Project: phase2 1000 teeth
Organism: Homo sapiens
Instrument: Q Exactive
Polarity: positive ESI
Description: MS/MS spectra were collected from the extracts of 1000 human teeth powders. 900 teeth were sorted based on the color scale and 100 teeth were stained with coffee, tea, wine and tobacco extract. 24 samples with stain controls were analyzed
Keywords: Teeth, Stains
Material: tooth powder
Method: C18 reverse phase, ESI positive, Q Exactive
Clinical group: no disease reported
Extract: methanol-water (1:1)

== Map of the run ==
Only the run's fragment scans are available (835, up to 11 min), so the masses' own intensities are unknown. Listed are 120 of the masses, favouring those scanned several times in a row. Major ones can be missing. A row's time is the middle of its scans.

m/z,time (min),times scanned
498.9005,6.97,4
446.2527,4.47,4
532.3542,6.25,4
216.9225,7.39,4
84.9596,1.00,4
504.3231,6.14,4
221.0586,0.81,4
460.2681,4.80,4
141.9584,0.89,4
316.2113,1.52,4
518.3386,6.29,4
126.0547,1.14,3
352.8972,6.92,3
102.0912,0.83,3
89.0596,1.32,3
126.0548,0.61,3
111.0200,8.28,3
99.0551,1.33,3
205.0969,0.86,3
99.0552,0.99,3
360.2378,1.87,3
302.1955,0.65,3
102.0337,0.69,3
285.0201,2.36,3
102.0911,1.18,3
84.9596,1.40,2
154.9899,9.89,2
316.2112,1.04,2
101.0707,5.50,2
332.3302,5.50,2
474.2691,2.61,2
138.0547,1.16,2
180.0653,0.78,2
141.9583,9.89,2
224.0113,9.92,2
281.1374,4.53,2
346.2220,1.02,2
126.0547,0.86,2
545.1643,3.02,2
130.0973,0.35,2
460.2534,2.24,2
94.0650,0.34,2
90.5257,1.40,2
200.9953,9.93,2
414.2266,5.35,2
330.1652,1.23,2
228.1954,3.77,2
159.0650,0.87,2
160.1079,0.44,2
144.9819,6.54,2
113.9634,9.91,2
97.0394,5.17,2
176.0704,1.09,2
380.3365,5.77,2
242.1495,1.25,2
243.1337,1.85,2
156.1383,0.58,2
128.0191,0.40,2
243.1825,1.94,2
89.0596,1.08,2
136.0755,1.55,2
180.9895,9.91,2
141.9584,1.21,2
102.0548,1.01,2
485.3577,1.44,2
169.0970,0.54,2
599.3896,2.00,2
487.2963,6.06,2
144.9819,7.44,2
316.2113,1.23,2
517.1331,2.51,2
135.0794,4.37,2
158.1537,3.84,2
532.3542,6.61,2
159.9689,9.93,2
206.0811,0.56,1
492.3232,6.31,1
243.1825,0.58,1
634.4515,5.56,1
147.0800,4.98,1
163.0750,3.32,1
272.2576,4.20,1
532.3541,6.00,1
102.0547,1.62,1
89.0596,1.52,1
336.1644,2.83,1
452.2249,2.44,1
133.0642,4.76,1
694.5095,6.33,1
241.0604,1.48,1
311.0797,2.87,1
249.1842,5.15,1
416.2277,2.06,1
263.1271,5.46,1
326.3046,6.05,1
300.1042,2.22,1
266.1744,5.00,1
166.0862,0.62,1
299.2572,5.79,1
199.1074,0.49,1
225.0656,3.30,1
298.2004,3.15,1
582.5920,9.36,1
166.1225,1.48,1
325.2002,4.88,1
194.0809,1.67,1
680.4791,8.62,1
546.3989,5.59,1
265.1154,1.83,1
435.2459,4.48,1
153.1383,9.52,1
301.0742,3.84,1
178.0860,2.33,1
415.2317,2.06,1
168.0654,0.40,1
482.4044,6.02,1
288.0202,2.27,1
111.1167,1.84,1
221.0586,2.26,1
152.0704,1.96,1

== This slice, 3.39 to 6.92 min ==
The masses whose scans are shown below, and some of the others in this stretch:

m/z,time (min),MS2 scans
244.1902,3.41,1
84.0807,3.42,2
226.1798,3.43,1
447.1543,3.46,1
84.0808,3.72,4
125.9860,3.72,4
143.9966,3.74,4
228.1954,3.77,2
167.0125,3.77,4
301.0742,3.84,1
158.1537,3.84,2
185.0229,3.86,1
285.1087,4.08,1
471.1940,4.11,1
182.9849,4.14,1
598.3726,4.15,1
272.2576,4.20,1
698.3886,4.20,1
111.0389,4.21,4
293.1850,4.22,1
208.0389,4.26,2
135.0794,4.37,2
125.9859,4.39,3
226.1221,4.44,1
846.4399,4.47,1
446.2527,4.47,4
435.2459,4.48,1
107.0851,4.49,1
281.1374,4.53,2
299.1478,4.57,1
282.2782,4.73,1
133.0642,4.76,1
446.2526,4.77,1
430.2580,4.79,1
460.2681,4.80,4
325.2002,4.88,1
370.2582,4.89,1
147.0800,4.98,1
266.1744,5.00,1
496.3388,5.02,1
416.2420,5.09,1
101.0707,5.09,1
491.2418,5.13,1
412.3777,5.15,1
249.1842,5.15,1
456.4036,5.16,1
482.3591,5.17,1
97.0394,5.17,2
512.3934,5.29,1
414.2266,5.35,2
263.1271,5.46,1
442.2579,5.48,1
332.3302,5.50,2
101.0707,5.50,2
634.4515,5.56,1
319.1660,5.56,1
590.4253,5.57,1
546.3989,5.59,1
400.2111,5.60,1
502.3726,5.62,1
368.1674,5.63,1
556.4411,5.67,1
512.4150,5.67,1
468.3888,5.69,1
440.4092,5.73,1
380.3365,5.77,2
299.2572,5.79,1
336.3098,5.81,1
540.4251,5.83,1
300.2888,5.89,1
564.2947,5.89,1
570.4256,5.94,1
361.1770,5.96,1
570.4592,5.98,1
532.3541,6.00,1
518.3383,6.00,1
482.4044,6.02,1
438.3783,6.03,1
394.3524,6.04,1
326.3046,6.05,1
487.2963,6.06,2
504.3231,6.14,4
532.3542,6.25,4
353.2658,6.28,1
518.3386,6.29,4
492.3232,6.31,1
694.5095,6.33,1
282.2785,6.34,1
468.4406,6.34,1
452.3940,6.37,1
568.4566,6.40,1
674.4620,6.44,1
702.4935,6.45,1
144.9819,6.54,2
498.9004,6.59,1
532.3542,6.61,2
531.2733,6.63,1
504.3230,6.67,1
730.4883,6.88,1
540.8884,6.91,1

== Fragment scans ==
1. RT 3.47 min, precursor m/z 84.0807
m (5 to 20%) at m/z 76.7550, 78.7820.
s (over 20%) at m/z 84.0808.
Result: Ion formula C5H10N+; adduct and structure open. A better scan would help confirm this.

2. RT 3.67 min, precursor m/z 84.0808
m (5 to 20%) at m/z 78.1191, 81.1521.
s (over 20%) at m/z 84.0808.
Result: Ion formula probably C5H10N+. A better scan would help confirm this.

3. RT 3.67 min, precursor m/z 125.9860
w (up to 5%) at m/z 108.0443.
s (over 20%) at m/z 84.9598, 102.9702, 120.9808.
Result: Likely calcium adduct ion: CaC3H4NO2+. (p = 0.65)

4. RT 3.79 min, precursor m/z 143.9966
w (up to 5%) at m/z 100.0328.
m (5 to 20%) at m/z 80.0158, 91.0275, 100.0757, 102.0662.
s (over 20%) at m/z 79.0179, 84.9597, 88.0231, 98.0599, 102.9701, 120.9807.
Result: Likely calcium adduct ion: CaC3H6NO3+. (p = 0.58)

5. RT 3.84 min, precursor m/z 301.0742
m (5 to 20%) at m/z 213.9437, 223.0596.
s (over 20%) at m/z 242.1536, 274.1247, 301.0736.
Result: Ion formula probably C18H15NaOP+. Another ion of the same compound would help confirm this.

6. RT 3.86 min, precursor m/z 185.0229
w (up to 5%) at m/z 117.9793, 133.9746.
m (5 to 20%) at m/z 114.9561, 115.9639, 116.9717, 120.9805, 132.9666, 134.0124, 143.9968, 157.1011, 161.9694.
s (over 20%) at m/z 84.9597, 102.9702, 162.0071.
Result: Likely calcium adduct ion: CaC5H9N2O3+. (p = 0.93)

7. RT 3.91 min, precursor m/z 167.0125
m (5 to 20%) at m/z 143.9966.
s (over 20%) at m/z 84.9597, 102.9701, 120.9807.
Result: Reads as inorganic or metal-containing ion. (p = 0.80)

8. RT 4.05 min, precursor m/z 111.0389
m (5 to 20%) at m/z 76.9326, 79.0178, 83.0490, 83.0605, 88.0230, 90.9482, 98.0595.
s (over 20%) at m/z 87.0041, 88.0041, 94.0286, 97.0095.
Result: Not annotated.

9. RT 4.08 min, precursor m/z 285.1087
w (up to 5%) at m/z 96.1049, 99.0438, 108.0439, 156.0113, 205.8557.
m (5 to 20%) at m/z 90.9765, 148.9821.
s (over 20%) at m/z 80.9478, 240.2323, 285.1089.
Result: Ion formula C15H18NaO4+; adduct and structure open. Another ion of the same compound would help confirm this.

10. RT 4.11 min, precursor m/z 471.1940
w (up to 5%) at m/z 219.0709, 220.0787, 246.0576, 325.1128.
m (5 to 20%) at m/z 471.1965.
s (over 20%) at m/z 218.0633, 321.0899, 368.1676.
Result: Likely formula C25H30N2O5S ([M+H]+, ion C25H31N2O5S+). (p = 0.84). Likely class: Carboxylic acids and derivatives.
Fragment ions:
471.1965: C25H31N2O5S+ precursor
368.1676: C22H26NO2S+
321.0899: C15H17N2O4S+
246.0576: C13H12NO2S+
220.0787: C12H14NOS+
218.0633: C12H12NOS+

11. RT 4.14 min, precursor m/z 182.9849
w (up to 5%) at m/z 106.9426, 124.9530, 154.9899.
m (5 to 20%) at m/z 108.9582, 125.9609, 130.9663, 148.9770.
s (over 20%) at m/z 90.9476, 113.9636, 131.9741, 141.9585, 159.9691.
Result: Likely iron adduct ion: FeC5H7N2O2+. (p = 0.91)

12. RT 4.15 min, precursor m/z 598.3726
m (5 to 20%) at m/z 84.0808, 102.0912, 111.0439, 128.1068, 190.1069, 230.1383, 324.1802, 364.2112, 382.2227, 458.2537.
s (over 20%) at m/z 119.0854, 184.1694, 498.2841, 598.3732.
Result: Candidate ion formulas, none certain: C35H52NO7+, score 0.80. Under C35H52NO7+: fragments: 498.2841 C29H40NO6+, 458.2537 C26H36NO6+, 382.2227 C20H32NO6+, 364.2112 C20H30NO5+, 324.1802 C17H26NO5+, 230.1383 C11H20NO4+, 190.1069 C8H16NO4+, 184.1694 C11H22NO+, 119.0854 C9H11+, 111.0439 C6H7O2+.

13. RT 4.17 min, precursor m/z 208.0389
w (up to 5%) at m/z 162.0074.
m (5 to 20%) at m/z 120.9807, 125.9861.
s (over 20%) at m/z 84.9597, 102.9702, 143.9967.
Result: Likely calcium adduct ion: CaC7H10N3O2+. (p = 0.80)

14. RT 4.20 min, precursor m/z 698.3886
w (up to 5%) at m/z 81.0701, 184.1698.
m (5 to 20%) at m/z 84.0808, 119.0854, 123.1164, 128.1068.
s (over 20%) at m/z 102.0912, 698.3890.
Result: Candidate ion formulas, none certain: C39H56NO10+, score 0.62. Under C39H56NO10+: assigned product ions: 184.1698 C11H22NO+, 128.1068 C7H14NO+, 123.1164 C9H15+, 119.0854 C9H11+, 102.0912 C5H12NO+, 84.0808 C5H10N+, 81.0701 C6H9+.

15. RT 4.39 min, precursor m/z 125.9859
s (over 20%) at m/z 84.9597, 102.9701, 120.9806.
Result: Likely calcium adduct ion: CaC3H4NO2+. (p = 0.65)

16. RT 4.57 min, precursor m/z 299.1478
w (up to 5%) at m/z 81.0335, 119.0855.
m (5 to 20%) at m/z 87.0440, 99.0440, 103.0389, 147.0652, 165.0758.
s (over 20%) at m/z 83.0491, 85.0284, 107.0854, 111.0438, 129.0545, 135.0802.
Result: Likely formula C15H22O6 ([M+H]+, ion C15H23O6+). (p = 0.98).
Fragment ions:
165.0758: C6H13O5+
147.0652: C6H11O4+
135.0802: C9H11O+
129.0545: C6H9O3+
111.0438: C6H7O2+
107.0854: C8H11+
103.0389: C4H7O3+
99.0440: C5H7O2+
87.0440: C4H7O2+
85.0284: C4H5O2+
83.0491: C5H7O+
Possible structures for C15H22O6 [M+H]+ (probability):
Cc1ccc(C2OCC(O)C(C(O)C(O)CO)O2)cc1C, p=11%
Cc1ccc(C2OC(CO)C(O)C(C(O)CO)O2)cc1C, p=8%
Cc1ccc(C2OCC(O)C(C(O)C(O)CO)O2)c(C)c1, p=6%
something else, p=75%

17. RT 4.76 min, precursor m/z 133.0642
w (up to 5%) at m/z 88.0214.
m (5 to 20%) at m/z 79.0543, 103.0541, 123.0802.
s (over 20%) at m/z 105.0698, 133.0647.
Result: Ion formula C9H9O+; adduct and structure open. (p = 1.00).
Fragment ions:
133.0647: C9H9O+ precursor
105.0698: C8H9+
103.0541: C8H7+
79.0543: C6H7+

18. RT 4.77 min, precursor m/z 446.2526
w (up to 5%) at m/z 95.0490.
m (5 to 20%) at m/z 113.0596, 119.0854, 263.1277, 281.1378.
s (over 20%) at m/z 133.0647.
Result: Ion formula C25H36NO6+; adduct and structure open. (p = 0.99).
Fragment ions:
281.1378: C15H21O5+
263.1277: C15H19O4+
133.0647: C9H9O+
119.0854: C9H11+
113.0596: C6H9O2+

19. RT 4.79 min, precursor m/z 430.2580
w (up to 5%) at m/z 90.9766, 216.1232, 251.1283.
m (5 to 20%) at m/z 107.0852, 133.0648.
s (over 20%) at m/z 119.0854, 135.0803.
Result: Ion formula probably C25H36NO5+. Another ion of the same compound would help confirm this. (p = 0.70).
Fragment ions:
135.0803: C9H11O+
133.0648: C9H9O+
119.0854: C9H11+
107.0852: C8H11+

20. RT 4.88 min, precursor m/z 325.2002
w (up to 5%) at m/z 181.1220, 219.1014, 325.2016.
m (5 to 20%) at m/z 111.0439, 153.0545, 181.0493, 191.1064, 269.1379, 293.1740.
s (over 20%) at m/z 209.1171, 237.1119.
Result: Ion formula probably C18H29O5+. (p = 0.84).
Fragment ions:
325.2016: C18H29O5+ precursor
293.1740: C17H25O4+
269.1379: C14H21O5+
237.1119: C13H17O4+
209.1171: C12H17O3+
191.1064: C12H15O2+
181.0493: C9H9O4+
153.0545: C8H9O3+
111.0439: C6H7O2+

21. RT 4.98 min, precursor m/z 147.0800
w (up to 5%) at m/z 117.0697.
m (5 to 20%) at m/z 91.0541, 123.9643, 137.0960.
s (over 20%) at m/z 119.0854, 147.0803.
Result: Ion formula C10H11O+; adduct and structure open. (p = 1.00). Likely class: Benzene and substituted derivatives.
Fragment ions:
147.0803: C10H11O+ precursor
119.0854: C9H11+
117.0697: C9H9+
91.0541: C7H7+

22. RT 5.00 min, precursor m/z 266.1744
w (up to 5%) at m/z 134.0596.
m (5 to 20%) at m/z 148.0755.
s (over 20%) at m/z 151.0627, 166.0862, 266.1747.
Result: Likely formula C15H23NO3 ([M+H]+, ion C15H24NO3+). (p = 1.00). Likely class: Benzene and substituted derivatives.
Fragment ions:
266.1747: C15H24NO3+ precursor
166.0862: C9H12NO2+
151.0627: C8H9NO2+•
148.0755: C9H10NO+
134.0596: C8H8NO+
Possible structures for C15H23NO3 [M+H]+ (probability):
2-butoxyethyl 4-(dimethylamino)benzoate, CCCCOCCOC(=O)c1ccc(N(C)C)cc1, p=46%
6-hydroxyhexyl 4-(dimethylamino)benzoate, CN(C)c1ccc(C(=O)OCCCCCCO)cc1, p=23%
something else, p=31%

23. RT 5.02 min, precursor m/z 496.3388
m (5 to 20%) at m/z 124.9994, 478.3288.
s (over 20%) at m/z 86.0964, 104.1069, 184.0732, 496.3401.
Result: Fragments are those of a lysophosphatidylcholine. Mass fits LPC 16:0, C24H50NO7P, as [M+H]+.
Fragment ions:
496.3401: C24H51NO7P+ precursor
478.3288: C24H49NO6P+
184.0732: C5H15NO4P+
124.9994: C2H6O4P+
104.1069: C5H14NO+
86.0964: C5H12N+

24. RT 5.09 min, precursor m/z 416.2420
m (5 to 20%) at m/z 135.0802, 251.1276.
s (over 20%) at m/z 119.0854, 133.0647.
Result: Ion formula C24H34NO5+; adduct and structure open. (p = 0.97).
Fragment ions:
251.1276: C14H19O4+
135.0802: C9H11O+
133.0647: C9H9O+
119.0854: C9H11+

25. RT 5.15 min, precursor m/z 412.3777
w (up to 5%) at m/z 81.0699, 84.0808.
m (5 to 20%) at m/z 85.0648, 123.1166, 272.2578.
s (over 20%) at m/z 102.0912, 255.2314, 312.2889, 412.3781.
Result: Likely formula C25H49NO3 ([M+H]+, ion C25H50NO3+). (p = 0.90). Likely class: Fatty Acyls.
Fragment ions:
412.3781: C25H50NO3+ precursor
312.2889: C19H38NO2+
272.2578: C16H34NO2+
255.2314: C16H31O2+
123.1166: C9H15+
102.0912: C5H12NO+
85.0648: C5H9O+
84.0808: C5H10N+
Possible structures for C25H49NO3 [M+H]+ (probability):
CCCCCCCCCCCCCC(=O)OCCN1C(C)(C)CC(O)CC1(C)C (in silico), p=18%
something else, p=82%

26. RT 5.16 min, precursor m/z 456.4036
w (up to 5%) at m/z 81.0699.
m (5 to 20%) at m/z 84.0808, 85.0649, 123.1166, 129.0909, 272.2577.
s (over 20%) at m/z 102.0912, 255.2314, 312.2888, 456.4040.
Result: Ion formula C27H54NO4+; adduct and structure open. (p = 0.99). Likely class: Fatty Acyls.
Fragment ions:
456.4040: C27H54NO4+ precursor
312.2888: C19H38NO2+
272.2577: C16H34NO2+
255.2314: C16H31O2+
129.0909: C7H13O2+
123.1166: C9H15+
102.0912: C5H12NO+
85.0649: C5H9O+
84.0808: C5H10N+
81.0699: C6H9+

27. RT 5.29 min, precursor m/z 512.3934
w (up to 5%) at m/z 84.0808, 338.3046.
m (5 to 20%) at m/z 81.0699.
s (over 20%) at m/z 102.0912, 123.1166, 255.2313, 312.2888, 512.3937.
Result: Ion formula probably C29H54NO6+. (p = 0.77).
Fragment ions:
512.3937: C29H54NO6+ precursor
338.3046: C21H40NO2+
312.2888: C19H38NO2+
255.2313: C16H31O2+
123.1166: C9H15+
102.0912: C5H12NO+
84.0808: C5H10N+
81.0699: C6H9+

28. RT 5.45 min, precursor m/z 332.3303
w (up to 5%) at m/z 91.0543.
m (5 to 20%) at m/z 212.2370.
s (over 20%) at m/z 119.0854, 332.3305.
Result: Ion formula C23H42N+; adduct and structure open. (p = 1.00). Likely class: Benzene and substituted derivatives.
Fragment ions:
332.3305: C23H42N+ precursor
212.2370: C14H30N+
119.0854: C9H11+
91.0543: C7H7+

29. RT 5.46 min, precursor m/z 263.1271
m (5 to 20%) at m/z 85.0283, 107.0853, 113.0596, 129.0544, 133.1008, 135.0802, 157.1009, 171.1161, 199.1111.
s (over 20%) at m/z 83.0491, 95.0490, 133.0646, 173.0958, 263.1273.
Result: Ion formula C15H19O4+; adduct and structure open. (p = 1.00).
Fragment ions:
263.1273: C15H19O4+ precursor
199.1111: C14H15O+
173.0958: C12H13O+
171.1161: C13H15+
157.1009: C12H13+
135.0802: C9H11O+
133.1008: C10H13+
133.0646: C9H9O+
129.0544: C6H9O3+
113.0596: C6H9O2+
107.0853: C8H11+
95.0490: C6H7O+
85.0283: C4H5O2+
83.0491: C5H7O+

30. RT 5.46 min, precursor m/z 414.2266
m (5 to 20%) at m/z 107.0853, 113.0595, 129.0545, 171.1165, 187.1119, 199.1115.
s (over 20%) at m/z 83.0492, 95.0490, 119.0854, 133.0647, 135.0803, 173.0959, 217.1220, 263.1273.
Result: Ion formula C24H32NO5+; adduct and structure open. (p = 0.97).
Fragment ions:
263.1273: C15H19O4+
217.1220: C14H17O2+
199.1115: C14H15O+
187.1119: C13H15O+
173.0959: C12H13O+
171.1165: C13H15+
135.0803: C9H11O+
133.0647: C9H9O+
129.0545: C6H9O3+
119.0854: C9H11+
113.0595: C6H9O2+
107.0853: C8H11+
95.0490: C6H7O+
83.0492: C5H7O+

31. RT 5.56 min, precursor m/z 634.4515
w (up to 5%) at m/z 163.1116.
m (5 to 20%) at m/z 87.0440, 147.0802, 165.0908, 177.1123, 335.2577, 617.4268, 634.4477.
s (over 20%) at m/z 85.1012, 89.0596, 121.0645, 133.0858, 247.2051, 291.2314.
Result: Neutral formula C33H60O10 ([M+NH4]+); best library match Nonoxynol-9, SMILES CCCCCCCCCc1ccc(OCCOCCOCCOCCOCCOCCOCCOCCOCCO)cc1. Compound class: Benzenoids > Phenol ethers.
Fragment ions:
634.4477: C33H64NO10+ precursor
617.4268: C33H61O10+
335.2577: C21H35O3+ (*CCOCCOCCOc1ccc(CCCCCCCCC)cc1)
291.2314: C19H31O2+ (*CCOCCOc1ccc(CCCCCCCCC)cc1)
247.2051: C17H27O+ (*CCOc1ccc(CCCCCCCCC)cc1)
177.1123: C8H17O4+ (*CCOCCOCCOCCO)
165.0908: C10H13O2+
163.1116: C11H15O+
147.0802: C10H11O+
133.0858: C6H13O3+ (*CCOCCOCCO)
121.0645: C8H9O+
89.0596: C4H9O2+ (*CCOCCO)
87.0440: C4H7O2+
85.1012: C6H13+ (*CCCCCC)

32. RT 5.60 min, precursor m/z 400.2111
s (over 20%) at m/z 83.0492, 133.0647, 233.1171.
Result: Likely formula C23H26O5 ([M+NH4]+, ion C23H30NO5+). (p = 0.95). Likely class: Benzene and substituted derivatives.
Fragment ions:
233.1171: C14H17O3+
133.0647: C9H9O+
83.0492: C5H7O+

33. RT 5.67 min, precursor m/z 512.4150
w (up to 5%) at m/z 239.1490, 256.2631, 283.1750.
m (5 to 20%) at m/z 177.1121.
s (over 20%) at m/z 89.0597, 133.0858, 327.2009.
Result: Likely formula C26H54O8 ([M+NH4]+, ion C26H58NO8+). (p = 0.96). Likely class: Organooxygen compounds.
Fragment ions:
327.2009: C14H31O8+
283.1750: C12H27O7+
177.1121: C8H17O4+
133.0858: C6H13O3+
89.0597: C4H9O2+

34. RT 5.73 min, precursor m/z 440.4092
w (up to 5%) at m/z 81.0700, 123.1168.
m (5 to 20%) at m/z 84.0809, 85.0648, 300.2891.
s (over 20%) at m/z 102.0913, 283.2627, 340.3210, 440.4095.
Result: Likely formula C27H53NO3 ([M+H]+, ion C27H54NO3+). (p = 0.98). Likely class: Fatty Acyls.
Fragment ions:
440.4095: C27H54NO3+ precursor
340.3210: C21H42NO2+
300.2891: C18H38NO2+
283.2627: C18H35O2+
123.1168: C9H15+
102.0913: C5H12NO+
85.0648: C5H9O+
84.0809: C5H10N+
81.0700: C6H9+
Possible structures for C27H53NO3 [M+H]+ (probability):
CCCCCCCCCCCCCCCC(=O)OCCN1C(C)(C)CC(O)CC1(C)C (in silico), p=20%
something else, p=80%

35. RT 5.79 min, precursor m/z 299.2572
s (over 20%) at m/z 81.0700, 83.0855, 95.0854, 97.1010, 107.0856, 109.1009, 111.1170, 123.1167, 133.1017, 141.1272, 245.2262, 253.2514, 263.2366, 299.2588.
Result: Ion formula C18H35O3+; adduct and structure open. (p = 1.00).
Fragment ions:
299.2588: C18H35O3+ precursor
263.2366: C18H31O+
253.2514: C17H33O+
245.2262: C18H29+
141.1272: C9H17O+
133.1017: C10H13+
123.1167: C9H15+
111.1170: C8H15+
109.1009: C8H13+
107.0856: C8H11+
97.1010: C7H13+
95.0854: C7H11+
83.0855: C6H11+
81.0700: C6H9+

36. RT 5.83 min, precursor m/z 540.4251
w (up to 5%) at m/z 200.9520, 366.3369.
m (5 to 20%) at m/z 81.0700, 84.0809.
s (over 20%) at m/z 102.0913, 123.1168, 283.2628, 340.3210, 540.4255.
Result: Ion formula C31H58NO6+; adduct and structure open. (p = 0.99). Likely class: Fatty Acyls.
Fragment ions:
540.4255: C31H58NO6+ precursor
366.3369: C23H44NO2+
340.3210: C21H42NO2+
283.2628: C18H35O2+
123.1168: C9H15+
102.0913: C5H12NO+
84.0809: C5H10N+
81.0700: C6H9+

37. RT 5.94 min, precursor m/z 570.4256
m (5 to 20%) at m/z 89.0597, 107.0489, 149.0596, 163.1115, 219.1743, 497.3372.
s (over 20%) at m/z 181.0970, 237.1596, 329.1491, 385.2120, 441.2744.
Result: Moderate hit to Antioxidant 1024, c1(C(C)(C)C)cc(CCC(=O)NNC(=O)CCc2cc(C(C)(C)C)c(O)c(C(C)(C)C)c2)cc(C(C)(C)C)c1O; C34H52N2O4 as [M+NH4]+. The formula is firmer than the structure.
Fragment ions:
497.3372: C30H45N2O4+
441.2744: C26H37N2O4+
385.2120: C22H29N2O4+
329.1491: C18H21N2O4+
237.1596: C13H21N2O2+
219.1743: C15H23O+
181.0970: C9H13N2O2+
163.1115: C11H15O+
149.0596: C9H9O2+
107.0489: C7H7O+

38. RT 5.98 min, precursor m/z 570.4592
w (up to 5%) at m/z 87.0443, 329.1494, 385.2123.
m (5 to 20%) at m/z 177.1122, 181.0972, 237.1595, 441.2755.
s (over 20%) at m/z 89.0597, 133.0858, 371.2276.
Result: Likely formula C29H60O9 ([M+NH4]+, ion C29H64NO9+). (p = 0.95).
Fragment ions:
371.2276: C16H35O9+
177.1122: C8H17O4+
133.0858: C6H13O3+
89.0597: C4H9O2+
87.0443: C4H7O2+
Possible structures for C29H60O9 [M+NH4]+ (probability):
CCCCCCCCCCCC(C)OCCOCCOCCOCCOCCOCCOCCOCCO, p=26%
CCCCCCCCCCCCCOCCOCCOCCOCCOCCOCCOCCOCCO, p=14%
CCCCCCCCCCC(CC)OCCOCCOCCOCCOCCOCCOCCOCCO (in silico), p=4%
CCCCCCC(CCCCCC)OCCOCCOCCOCCOCCOCCOCCOCCO (in silico), p=3%
something else, p=53%

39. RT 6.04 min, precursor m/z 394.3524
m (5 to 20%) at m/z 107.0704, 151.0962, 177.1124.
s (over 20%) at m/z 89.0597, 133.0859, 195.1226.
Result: Likely formula C21H44O5 ([M+NH4]+, ion C21H48NO5+). (p = 0.98). Likely class: Organooxygen compounds.
Fragment ions:
195.1226: C8H19O5+
151.0962: C6H15O4+
107.0704: C4H11O3+
Possible structures for C21H44O5 [M+NH4]+ (probability):
2-[2-[2-(2-tridecoxyethoxy)ethoxy]ethoxy]ethanol, CCCCCCCCCCCCCOCCOCCOCCOCCO, p=13%
2-[2-[2-(2-tridecan-7-yloxyethoxy)ethoxy]ethoxy]ethanol, CCCCCCC(CCCCCC)OCCOCCOCCOCCO, p=6%
CCCCCCCCCCCC(C)OCCOCCOCCOCCO (in silico), p=4%
something else, p=77%

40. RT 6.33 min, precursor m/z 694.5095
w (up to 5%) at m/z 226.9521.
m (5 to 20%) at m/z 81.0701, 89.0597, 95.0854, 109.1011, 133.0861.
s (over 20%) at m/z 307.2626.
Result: Likely formula C36H68O11 ([M+NH4]+, ion C36H72NO11+). (p = 0.92). Likely class: Fatty Acyls.
Fragment ions:
307.2626: C20H35O2+
133.0861: C6H13O3+
109.1011: C8H13+
95.0854: C7H11+
89.0597: C4H9O2+
81.0701: C6H9+
Possible structures for C36H68O11 [M+NH4]+ (probability):
CCCCCC=CCC=CCCCCCCCC(=O)OCCOCCOCCOCCOCCOCCOCCOCCOCCO (in silico), p=22%
something else, p=78%

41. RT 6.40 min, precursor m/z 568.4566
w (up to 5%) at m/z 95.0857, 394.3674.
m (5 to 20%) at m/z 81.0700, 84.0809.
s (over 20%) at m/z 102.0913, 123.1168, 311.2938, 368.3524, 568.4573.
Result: Ion formula C33H62NO6+; adduct and structure open. (p = 0.99). Likely class: Fatty Acyls.
Fragment ions:
568.4573: C33H62NO6+ precursor
394.3674: C25H48NO2+
368.3524: C23H46NO2+
311.2938: C20H39O2+
123.1168: C9H15+
102.0913: C5H12NO+
84.0809: C5H10N+
81.0700: C6H9+

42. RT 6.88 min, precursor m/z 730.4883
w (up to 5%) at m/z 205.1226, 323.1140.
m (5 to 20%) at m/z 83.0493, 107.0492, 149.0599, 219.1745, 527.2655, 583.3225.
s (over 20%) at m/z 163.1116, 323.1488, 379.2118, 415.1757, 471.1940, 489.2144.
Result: Likely formula C42H64O9 ([M+NH4]+, ion C42H68NO9+). (p = 0.90). Likely class: Benzene and substituted derivatives.
Fragment ions:
415.1757: C23H27O7+
379.2118: C21H31O6+
323.1488: C17H23O6+
219.1745: C15H23O+
163.1116: C11H15O+
149.0599: C9H9O2+
107.0492: C7H7O+
83.0493: C5H7O+
Possible structures for C42H64O9 [M+NH4]+ (probability):
CCC(=O)OCC(CO)(COC(=O)CCc1cc(C(C)(C)C)c(O)c(C(C)(C)C)c1)COC(=O)CCc1cc(C(C)(C)C)c(O)c(C(C)(C)C)c1 (in silico), p=12%
CC(C)(C)c1cc(CCC(=O)OCC(CO)(COCC2CO2)COC(=O)CCc2cc(C(C)(C)C)c(O)c(C(C)(C)C)c2)cc(C(C)(C)C)c1O (in silico), p=8%
something else, p=80%

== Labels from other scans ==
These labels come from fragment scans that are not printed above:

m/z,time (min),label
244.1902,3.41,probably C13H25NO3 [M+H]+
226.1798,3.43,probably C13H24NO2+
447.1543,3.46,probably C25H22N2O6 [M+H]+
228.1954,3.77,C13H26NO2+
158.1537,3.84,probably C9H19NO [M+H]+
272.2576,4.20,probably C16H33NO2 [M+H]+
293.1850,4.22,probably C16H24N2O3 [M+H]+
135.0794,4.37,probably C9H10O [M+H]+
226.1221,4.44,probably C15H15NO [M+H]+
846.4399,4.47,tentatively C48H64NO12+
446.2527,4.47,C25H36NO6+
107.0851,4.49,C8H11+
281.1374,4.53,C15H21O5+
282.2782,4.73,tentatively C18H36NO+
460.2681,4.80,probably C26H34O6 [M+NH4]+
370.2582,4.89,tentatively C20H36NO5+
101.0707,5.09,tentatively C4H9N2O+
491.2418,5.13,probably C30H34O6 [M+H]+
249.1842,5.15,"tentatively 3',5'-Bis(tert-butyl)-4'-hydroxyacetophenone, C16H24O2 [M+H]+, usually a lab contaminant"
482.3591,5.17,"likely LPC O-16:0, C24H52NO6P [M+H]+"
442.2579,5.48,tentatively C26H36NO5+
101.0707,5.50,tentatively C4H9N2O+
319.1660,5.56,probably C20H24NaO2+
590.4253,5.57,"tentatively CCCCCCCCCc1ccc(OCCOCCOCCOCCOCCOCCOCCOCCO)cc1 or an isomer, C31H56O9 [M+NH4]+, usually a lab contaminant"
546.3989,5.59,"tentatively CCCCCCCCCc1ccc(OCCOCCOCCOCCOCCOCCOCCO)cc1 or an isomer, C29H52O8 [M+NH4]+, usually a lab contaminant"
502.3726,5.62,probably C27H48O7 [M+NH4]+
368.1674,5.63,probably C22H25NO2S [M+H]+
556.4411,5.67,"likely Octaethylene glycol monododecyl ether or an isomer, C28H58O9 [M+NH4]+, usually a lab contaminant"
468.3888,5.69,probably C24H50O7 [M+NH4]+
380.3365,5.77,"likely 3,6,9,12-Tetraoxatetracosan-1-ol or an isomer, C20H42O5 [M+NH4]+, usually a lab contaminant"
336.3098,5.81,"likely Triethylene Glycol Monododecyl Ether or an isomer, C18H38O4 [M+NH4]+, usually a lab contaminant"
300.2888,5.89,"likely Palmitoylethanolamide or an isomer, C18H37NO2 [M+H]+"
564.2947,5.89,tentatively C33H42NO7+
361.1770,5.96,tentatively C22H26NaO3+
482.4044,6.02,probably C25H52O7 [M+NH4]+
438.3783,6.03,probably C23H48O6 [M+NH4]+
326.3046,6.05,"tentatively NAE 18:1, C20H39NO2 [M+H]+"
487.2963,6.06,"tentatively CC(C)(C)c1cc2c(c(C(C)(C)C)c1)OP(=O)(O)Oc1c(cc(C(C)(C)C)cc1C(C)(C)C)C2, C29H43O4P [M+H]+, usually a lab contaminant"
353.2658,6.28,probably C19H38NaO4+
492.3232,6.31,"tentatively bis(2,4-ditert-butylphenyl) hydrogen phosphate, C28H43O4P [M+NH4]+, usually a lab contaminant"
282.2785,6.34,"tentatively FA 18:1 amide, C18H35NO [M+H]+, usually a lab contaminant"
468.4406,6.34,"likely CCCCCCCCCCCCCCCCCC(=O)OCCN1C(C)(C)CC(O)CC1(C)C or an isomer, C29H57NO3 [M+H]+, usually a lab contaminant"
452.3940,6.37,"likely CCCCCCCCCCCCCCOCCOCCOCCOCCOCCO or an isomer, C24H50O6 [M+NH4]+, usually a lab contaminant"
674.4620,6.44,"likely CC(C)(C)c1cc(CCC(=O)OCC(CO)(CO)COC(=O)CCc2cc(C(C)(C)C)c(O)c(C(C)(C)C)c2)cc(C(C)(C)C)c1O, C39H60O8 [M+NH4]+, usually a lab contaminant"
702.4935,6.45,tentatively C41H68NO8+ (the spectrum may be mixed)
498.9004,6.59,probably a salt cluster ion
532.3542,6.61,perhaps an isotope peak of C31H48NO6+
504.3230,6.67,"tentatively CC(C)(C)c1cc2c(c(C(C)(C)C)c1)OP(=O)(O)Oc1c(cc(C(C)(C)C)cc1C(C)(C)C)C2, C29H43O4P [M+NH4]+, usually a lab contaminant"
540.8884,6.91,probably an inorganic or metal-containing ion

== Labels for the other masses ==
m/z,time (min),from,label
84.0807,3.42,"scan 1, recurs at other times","probably C5H10N+ (perhaps background, or a peak's tail)"
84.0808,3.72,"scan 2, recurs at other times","tentatively C5H10N+ (perhaps background, or a peak's tail)"
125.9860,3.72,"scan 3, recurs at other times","probably a calcium adduct ion (perhaps background, or a peak's tail)"
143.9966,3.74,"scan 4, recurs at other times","probably a calcium adduct ion (perhaps background, or a peak's tail)"
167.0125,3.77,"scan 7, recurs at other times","probably an inorganic or metal-containing ion (perhaps background, or a peak's tail)"
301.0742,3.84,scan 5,tentatively C18H15NaOP+
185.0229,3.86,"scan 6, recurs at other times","probably a calcium adduct ion (perhaps background, or a peak's tail)"
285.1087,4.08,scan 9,probably C15H18NaO4+
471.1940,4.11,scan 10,probably C25H30N2O5S [M+H]+
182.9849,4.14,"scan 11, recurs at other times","probably an iron adduct ion (perhaps background, or a peak's tail)"
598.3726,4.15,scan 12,unknown
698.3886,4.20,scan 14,unknown
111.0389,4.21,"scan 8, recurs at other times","unknown (perhaps background, or a peak's tail)"
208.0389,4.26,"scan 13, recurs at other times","probably a calcium adduct ion (perhaps background, or a peak's tail)"
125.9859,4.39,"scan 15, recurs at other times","probably a calcium adduct ion (perhaps background, or a peak's tail)"
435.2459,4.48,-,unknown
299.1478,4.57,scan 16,probably C15H22O6 [M+H]+
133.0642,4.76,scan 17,C9H9O+
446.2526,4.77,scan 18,C25H36NO6+
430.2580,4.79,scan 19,tentatively C25H36NO5+
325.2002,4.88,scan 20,tentatively C18H29O5+
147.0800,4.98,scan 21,C10H11O+
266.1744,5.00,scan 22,probably C15H23NO3 [M+H]+
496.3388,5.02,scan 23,"LPC 16:0, C24H50NO7P [M+H]+"
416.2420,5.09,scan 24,C24H34NO5+
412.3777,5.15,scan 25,probably C25H49NO3 [M+H]+
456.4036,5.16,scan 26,C27H54NO4+
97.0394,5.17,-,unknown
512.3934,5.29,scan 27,tentatively C29H54NO6+
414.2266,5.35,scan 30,C24H32NO5+
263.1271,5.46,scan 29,C15H19O4+
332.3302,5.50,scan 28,C23H42N+
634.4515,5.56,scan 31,"putatively Nonoxynol-9, C33H60O10 [M+NH4]+, usually a lab contaminant"
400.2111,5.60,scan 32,probably C23H26O5 [M+NH4]+
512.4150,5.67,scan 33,probably C26H54O8 [M+NH4]+
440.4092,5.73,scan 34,probably C27H53NO3 [M+H]+
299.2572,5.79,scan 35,C18H35O3+
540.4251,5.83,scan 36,C31H58NO6+
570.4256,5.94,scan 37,"tentatively Antioxidant 1024 or an isomer, C34H52N2O4 [M+NH4]+, usually a lab contaminant"
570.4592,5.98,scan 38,probably C29H60O9 [M+NH4]+
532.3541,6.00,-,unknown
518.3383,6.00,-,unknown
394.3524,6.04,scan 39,probably C21H44O5 [M+NH4]+
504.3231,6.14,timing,"probably [M+NH4]+ of the molecule that gives 487.2963 (C29H43O4P), usually a lab contaminant"
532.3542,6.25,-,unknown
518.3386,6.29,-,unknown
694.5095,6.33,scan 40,probably C36H68O11 [M+NH4]+
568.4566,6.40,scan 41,C33H62NO6+
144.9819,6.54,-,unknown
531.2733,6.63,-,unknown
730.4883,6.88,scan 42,probably C42H64O9 [M+NH4]+

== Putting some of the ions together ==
- At 6.06 min, 2 masses probably come from one molecule, tentatively CC(C)(C)c1cc2c(c(C(C)(C)C)c1)OP(=O)(O)Oc1c(cc(C(C)(C)C)cc1C(C)(C)C)C2 (C29H43O4P), usually a lab contaminant: 487.2963 [M+H]+ and 504.3231 [M+NH4]+.